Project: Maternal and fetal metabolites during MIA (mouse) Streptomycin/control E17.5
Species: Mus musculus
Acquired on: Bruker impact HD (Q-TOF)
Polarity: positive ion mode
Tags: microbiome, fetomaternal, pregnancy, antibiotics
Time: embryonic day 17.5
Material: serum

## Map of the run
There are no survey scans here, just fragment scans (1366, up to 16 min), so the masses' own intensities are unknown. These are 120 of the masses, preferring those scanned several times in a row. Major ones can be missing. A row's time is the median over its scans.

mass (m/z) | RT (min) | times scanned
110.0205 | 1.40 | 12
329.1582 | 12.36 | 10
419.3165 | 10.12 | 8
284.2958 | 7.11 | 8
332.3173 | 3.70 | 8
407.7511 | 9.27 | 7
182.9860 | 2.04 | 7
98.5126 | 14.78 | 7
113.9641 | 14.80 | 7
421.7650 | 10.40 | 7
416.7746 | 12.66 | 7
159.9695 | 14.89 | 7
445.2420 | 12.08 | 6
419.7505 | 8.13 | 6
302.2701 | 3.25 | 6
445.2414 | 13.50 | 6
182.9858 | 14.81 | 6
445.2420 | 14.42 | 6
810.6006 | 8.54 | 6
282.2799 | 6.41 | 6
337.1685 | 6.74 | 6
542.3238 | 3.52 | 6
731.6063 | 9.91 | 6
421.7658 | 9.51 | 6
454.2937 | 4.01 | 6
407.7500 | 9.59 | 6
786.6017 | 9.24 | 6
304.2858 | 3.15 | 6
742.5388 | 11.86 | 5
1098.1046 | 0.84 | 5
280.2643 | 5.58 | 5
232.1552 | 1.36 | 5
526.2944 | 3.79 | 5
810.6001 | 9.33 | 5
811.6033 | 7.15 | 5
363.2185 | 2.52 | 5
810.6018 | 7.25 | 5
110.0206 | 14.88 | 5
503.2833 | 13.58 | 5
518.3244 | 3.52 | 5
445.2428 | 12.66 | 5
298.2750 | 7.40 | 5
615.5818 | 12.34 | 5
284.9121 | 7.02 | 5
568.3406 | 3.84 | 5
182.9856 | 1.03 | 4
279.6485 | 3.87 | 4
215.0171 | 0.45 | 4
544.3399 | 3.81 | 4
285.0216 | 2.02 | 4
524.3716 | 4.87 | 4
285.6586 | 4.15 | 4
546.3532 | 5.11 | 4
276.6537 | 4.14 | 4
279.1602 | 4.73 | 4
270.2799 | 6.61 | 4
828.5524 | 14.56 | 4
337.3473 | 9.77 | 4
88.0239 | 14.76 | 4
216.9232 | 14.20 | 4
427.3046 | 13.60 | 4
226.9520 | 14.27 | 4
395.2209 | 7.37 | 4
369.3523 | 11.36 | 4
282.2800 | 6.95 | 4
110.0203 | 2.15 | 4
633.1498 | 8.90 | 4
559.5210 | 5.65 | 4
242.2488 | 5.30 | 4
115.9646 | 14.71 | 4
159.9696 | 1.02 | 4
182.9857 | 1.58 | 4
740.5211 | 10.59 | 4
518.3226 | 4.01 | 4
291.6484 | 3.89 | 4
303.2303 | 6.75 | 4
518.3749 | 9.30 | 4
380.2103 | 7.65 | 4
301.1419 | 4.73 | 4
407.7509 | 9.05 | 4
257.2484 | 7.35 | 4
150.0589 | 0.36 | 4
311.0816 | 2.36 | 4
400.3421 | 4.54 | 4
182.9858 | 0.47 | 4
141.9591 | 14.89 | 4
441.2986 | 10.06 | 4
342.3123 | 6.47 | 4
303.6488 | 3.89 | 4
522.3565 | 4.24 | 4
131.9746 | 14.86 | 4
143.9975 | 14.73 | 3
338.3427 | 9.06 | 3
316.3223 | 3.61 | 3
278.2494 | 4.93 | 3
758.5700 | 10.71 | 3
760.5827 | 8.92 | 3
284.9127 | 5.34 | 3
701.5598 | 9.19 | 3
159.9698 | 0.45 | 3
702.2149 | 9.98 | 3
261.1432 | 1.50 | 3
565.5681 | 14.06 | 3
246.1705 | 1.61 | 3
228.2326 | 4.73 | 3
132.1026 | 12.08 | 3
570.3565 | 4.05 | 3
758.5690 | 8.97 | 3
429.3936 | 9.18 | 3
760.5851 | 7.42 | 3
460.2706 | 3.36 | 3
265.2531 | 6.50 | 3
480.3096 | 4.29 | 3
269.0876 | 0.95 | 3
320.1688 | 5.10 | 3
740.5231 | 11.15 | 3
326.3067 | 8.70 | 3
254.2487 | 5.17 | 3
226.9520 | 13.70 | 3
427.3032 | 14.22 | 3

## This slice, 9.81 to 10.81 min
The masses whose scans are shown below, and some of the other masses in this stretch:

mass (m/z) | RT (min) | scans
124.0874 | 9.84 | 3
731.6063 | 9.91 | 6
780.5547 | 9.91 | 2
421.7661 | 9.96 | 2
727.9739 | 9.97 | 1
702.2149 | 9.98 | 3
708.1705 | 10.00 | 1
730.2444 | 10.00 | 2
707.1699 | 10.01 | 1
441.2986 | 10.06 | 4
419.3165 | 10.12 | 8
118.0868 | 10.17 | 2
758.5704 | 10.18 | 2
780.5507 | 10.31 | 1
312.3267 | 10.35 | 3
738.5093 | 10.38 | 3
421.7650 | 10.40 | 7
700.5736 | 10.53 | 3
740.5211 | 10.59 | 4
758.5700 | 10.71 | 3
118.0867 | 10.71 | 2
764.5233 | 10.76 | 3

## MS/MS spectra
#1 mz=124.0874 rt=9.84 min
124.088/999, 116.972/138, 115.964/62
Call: Tentative composition C6H10N3+.

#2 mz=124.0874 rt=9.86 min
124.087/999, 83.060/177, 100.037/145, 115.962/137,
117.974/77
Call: Tentative composition C6H10N3+.

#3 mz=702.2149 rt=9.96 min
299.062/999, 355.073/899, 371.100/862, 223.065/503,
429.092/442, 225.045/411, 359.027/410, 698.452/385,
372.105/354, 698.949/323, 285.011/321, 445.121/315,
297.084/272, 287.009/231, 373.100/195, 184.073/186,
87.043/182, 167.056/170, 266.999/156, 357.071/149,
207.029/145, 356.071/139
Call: Likely siloxane background ion. Confidence 0.95.

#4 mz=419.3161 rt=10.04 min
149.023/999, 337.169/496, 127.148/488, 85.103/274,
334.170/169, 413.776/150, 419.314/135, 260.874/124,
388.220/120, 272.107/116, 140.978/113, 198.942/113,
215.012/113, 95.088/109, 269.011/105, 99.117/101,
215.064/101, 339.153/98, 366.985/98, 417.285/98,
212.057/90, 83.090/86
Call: Ion formula C26H43O4+; adduct and structure open. Some main peaks are unassigned, so the spectrum may be mixed.

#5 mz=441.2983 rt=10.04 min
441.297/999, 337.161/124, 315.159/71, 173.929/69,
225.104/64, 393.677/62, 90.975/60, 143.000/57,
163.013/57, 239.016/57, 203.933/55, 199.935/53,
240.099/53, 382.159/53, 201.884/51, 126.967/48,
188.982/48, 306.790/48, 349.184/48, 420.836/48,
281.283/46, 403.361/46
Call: Tentative composition C26H42NaO4+.

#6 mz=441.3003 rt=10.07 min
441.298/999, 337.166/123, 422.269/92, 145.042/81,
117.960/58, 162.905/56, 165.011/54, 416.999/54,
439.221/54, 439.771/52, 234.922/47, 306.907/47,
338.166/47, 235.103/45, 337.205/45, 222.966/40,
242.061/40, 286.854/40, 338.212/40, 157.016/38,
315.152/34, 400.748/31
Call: Ion formula C26H42NaO4+; adduct and structure open. This ion alone may not settle the call.

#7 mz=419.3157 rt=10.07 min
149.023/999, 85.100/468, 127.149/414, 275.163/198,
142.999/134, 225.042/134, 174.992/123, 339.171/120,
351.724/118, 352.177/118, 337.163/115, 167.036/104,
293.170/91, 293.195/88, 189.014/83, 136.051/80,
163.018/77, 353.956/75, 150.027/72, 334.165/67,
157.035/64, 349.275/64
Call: Likely formula C26H42O4 ([M+H]+, ion C26H43O4+). Confidence 0.80.
Annotated peaks:
349.275 = C22H37O3+ loss of C4H6O
275.163 = C17H23O3+
149.023 = C8H5O3+
127.149 = C9H19+
85.100 = C6H13+

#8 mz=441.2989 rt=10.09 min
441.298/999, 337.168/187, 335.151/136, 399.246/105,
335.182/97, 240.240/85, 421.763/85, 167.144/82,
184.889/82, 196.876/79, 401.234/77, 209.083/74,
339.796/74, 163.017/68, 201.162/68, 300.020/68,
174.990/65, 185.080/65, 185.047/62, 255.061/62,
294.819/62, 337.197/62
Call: Comes out with scan 7, and the two masses fit one molecule, C26H42O4, as [M+H]+ there and [M+Na]+ here. That would make the ion C26H42NaO4+.

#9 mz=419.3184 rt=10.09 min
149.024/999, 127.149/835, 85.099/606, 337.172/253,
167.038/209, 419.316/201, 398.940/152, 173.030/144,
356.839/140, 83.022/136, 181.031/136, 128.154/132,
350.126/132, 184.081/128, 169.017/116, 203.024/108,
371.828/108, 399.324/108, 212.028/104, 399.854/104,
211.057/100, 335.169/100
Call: Tentative composition C26H43O4+. Some main peaks are unassigned, so the spectrum may be mixed.

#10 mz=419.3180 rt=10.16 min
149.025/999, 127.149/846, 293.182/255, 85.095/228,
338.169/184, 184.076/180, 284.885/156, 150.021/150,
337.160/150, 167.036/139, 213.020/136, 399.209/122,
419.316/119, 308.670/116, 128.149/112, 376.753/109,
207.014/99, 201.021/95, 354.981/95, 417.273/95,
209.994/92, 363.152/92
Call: Tentative composition C26H43O4+.

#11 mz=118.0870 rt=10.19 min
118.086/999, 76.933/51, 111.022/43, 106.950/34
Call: Tentative composition C5H12NO2+.

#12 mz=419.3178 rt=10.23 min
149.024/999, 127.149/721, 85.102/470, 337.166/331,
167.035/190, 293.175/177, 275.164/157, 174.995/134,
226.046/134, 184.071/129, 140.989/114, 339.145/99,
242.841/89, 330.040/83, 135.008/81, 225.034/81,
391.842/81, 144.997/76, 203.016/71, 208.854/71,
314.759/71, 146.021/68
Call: Tentative composition C26H43O4+. Confidence 0.86.
Annotated peaks:
293.175 = C17H25O4+
275.164 = C17H23O3+
167.035 = C8H7O4+
149.024 = C8H5O3+
127.149 = C9H19+
85.102 = C6H13+
Candidates for C26H42O4 [M+H]+, with the chance of each:
Diisononyl phthalate, CC(C)CCCCCCOC(=O)c1ccccc1C(=O)OCCCCCCC(C)C: 0.10
bis(4,5-dimethylheptyl) benzene-1,2-dicarboxylate, CCC(C)C(C)CCCOC(=O)c1ccccc1C(=O)OCCCC(C)C(C)CC: 0.05
Bis(3,5,5-trimethylhexyl) phthalate, CC(CCOC(=O)c1ccccc1C(=O)OCCC(C)CC(C)(C)C)CC(C)(C)C: 0.04
Octyl decyl phthalate, CCCCCCCCCCOC(=O)c1ccccc1C(=O)OCCCCCCCC: 0.04
bis(3,4,4-trimethylhexyl) benzene-1,2-dicarboxylate, CCC(C)(C)C(C)CCOC(=O)c1ccccc1C(=O)OCCC(C)C(C)(C)CC: 0.04
other: 0.73

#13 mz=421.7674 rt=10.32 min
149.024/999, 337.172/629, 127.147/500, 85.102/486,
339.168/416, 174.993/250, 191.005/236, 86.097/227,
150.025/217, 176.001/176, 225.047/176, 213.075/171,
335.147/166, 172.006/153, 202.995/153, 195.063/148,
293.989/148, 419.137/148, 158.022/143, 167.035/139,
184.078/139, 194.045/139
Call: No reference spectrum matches. Formula: undetermined.

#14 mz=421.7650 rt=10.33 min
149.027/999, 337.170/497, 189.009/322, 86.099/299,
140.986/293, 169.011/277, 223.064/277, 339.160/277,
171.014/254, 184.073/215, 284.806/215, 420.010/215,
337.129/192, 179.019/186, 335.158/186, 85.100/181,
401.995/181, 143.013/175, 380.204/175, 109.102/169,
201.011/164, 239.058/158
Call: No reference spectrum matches. Formula: undetermined.

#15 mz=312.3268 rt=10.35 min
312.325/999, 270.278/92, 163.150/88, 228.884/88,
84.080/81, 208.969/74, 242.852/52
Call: Tentative composition C20H42NO+.

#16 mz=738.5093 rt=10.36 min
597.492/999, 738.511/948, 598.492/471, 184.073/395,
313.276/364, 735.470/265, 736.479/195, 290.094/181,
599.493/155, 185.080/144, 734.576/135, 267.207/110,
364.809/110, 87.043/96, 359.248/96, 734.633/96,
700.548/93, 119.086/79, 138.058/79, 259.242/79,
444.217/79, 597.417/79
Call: Tentative composition C41H73NO8P+. Confidence 0.87. Class: Glycerophospholipids.
Annotated peaks:
738.511 = precursor
597.492 = C39H65O4+
444.217 = C21H35NO7P+
313.276 = C19H37O3+
290.094 = C15H17NO3P+
267.207 = C13H32O3P+
259.242 = C19H31+
184.073 = C5H15NO4P+
119.086 = C9H11+
87.043 = C4H7O2+

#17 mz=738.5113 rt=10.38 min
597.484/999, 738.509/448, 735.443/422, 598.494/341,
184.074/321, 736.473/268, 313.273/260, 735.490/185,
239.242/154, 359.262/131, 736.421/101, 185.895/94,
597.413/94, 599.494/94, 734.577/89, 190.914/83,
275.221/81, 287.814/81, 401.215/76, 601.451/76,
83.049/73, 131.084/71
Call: Tentative composition C41H73NO8P+.

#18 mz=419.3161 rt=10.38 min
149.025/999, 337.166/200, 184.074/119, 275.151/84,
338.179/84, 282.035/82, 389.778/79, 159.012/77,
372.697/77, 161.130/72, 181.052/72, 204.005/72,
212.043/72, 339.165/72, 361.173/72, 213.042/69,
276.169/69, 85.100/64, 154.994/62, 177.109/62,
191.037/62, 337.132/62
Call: Likely formula C26H42O4 ([M+H]+, ion C26H43O4+). Confidence 0.76.
Annotated peaks:
149.025 = C8H5O3+
85.100 = C6H13+
Candidates for C26H42O4 [M+H]+, with the chance of each:
Diisononyl phthalate, CC(C)CCCCCCOC(=O)c1ccccc1C(=O)OCCCCCCC(C)C: 0.18
Octyl decyl phthalate, CCCCCCCCCCOC(=O)c1ccccc1C(=O)OCCCCCCCC: 0.03
other: 0.79

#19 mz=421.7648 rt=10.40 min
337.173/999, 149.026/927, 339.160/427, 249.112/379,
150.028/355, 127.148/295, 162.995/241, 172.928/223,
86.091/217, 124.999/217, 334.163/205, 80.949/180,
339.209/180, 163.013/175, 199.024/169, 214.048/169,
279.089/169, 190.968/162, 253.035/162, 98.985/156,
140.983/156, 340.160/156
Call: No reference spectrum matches. Formula: undetermined.

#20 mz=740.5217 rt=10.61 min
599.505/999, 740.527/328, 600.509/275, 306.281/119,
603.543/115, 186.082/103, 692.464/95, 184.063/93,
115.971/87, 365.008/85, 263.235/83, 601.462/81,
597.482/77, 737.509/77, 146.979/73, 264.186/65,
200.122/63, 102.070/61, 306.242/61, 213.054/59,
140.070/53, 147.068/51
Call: A weak lead: PE 36:4, C41H74NO8P, [M+H]+. Confidence 0.54.
Annotated peaks:
740.527 = precursor
692.464 = C39H67NO7P+
601.462 = C34H66O6P+
599.505 = C39H67O4+
306.281 = C20H36NO+
306.242 = C19H32NO2+
140.070 = C7H10NO2+

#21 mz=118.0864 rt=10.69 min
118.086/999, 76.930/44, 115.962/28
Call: Tentative composition C5H12NO2+. This scan alone may not settle the call.

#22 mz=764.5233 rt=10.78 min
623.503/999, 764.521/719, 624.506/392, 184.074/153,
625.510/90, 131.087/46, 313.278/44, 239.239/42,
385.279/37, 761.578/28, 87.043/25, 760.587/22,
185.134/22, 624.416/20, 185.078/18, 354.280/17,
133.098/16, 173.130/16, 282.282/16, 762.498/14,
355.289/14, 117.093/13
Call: Ion formula C43H75NO8P+; adduct and structure open.

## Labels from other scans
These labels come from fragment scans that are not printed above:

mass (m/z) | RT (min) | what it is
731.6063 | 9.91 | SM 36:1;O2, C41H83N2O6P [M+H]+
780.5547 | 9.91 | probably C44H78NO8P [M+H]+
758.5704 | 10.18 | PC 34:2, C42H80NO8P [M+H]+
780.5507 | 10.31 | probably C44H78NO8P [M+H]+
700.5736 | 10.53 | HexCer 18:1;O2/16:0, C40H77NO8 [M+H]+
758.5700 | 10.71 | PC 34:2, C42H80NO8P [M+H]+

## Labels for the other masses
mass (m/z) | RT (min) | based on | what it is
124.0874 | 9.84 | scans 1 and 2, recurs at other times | tentatively C6H10N3+ (perhaps background, or a peak's tail)
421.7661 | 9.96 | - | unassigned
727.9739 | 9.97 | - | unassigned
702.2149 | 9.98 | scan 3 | probably a siloxane background ion
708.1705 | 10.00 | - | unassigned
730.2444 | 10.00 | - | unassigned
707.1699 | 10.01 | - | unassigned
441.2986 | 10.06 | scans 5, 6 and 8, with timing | probably [M+Na]+ of the molecule that gives 419.3165 (C26H42O4)
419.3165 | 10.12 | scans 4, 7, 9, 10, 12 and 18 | probably C26H42O4 [M+H]+
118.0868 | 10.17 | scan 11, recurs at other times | tentatively C5H12NO2+ (perhaps background, or a peak's tail)
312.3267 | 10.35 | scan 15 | tentatively C20H42NO+
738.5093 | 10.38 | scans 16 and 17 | tentatively C41H73NO8P+
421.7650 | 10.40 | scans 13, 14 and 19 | unassigned
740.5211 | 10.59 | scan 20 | tentatively PE 36:4, C41H74NO8P [M+H]+
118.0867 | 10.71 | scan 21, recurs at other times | tentatively C5H12NO2+ (perhaps background, or a peak's tail)
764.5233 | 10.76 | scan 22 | probably C43H75NO8P+

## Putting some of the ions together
- At 10.12 min, 2 masses probably come from one molecule, C26H42O4: 419.3165 [M+H]+ and 441.2986 [M+Na]+.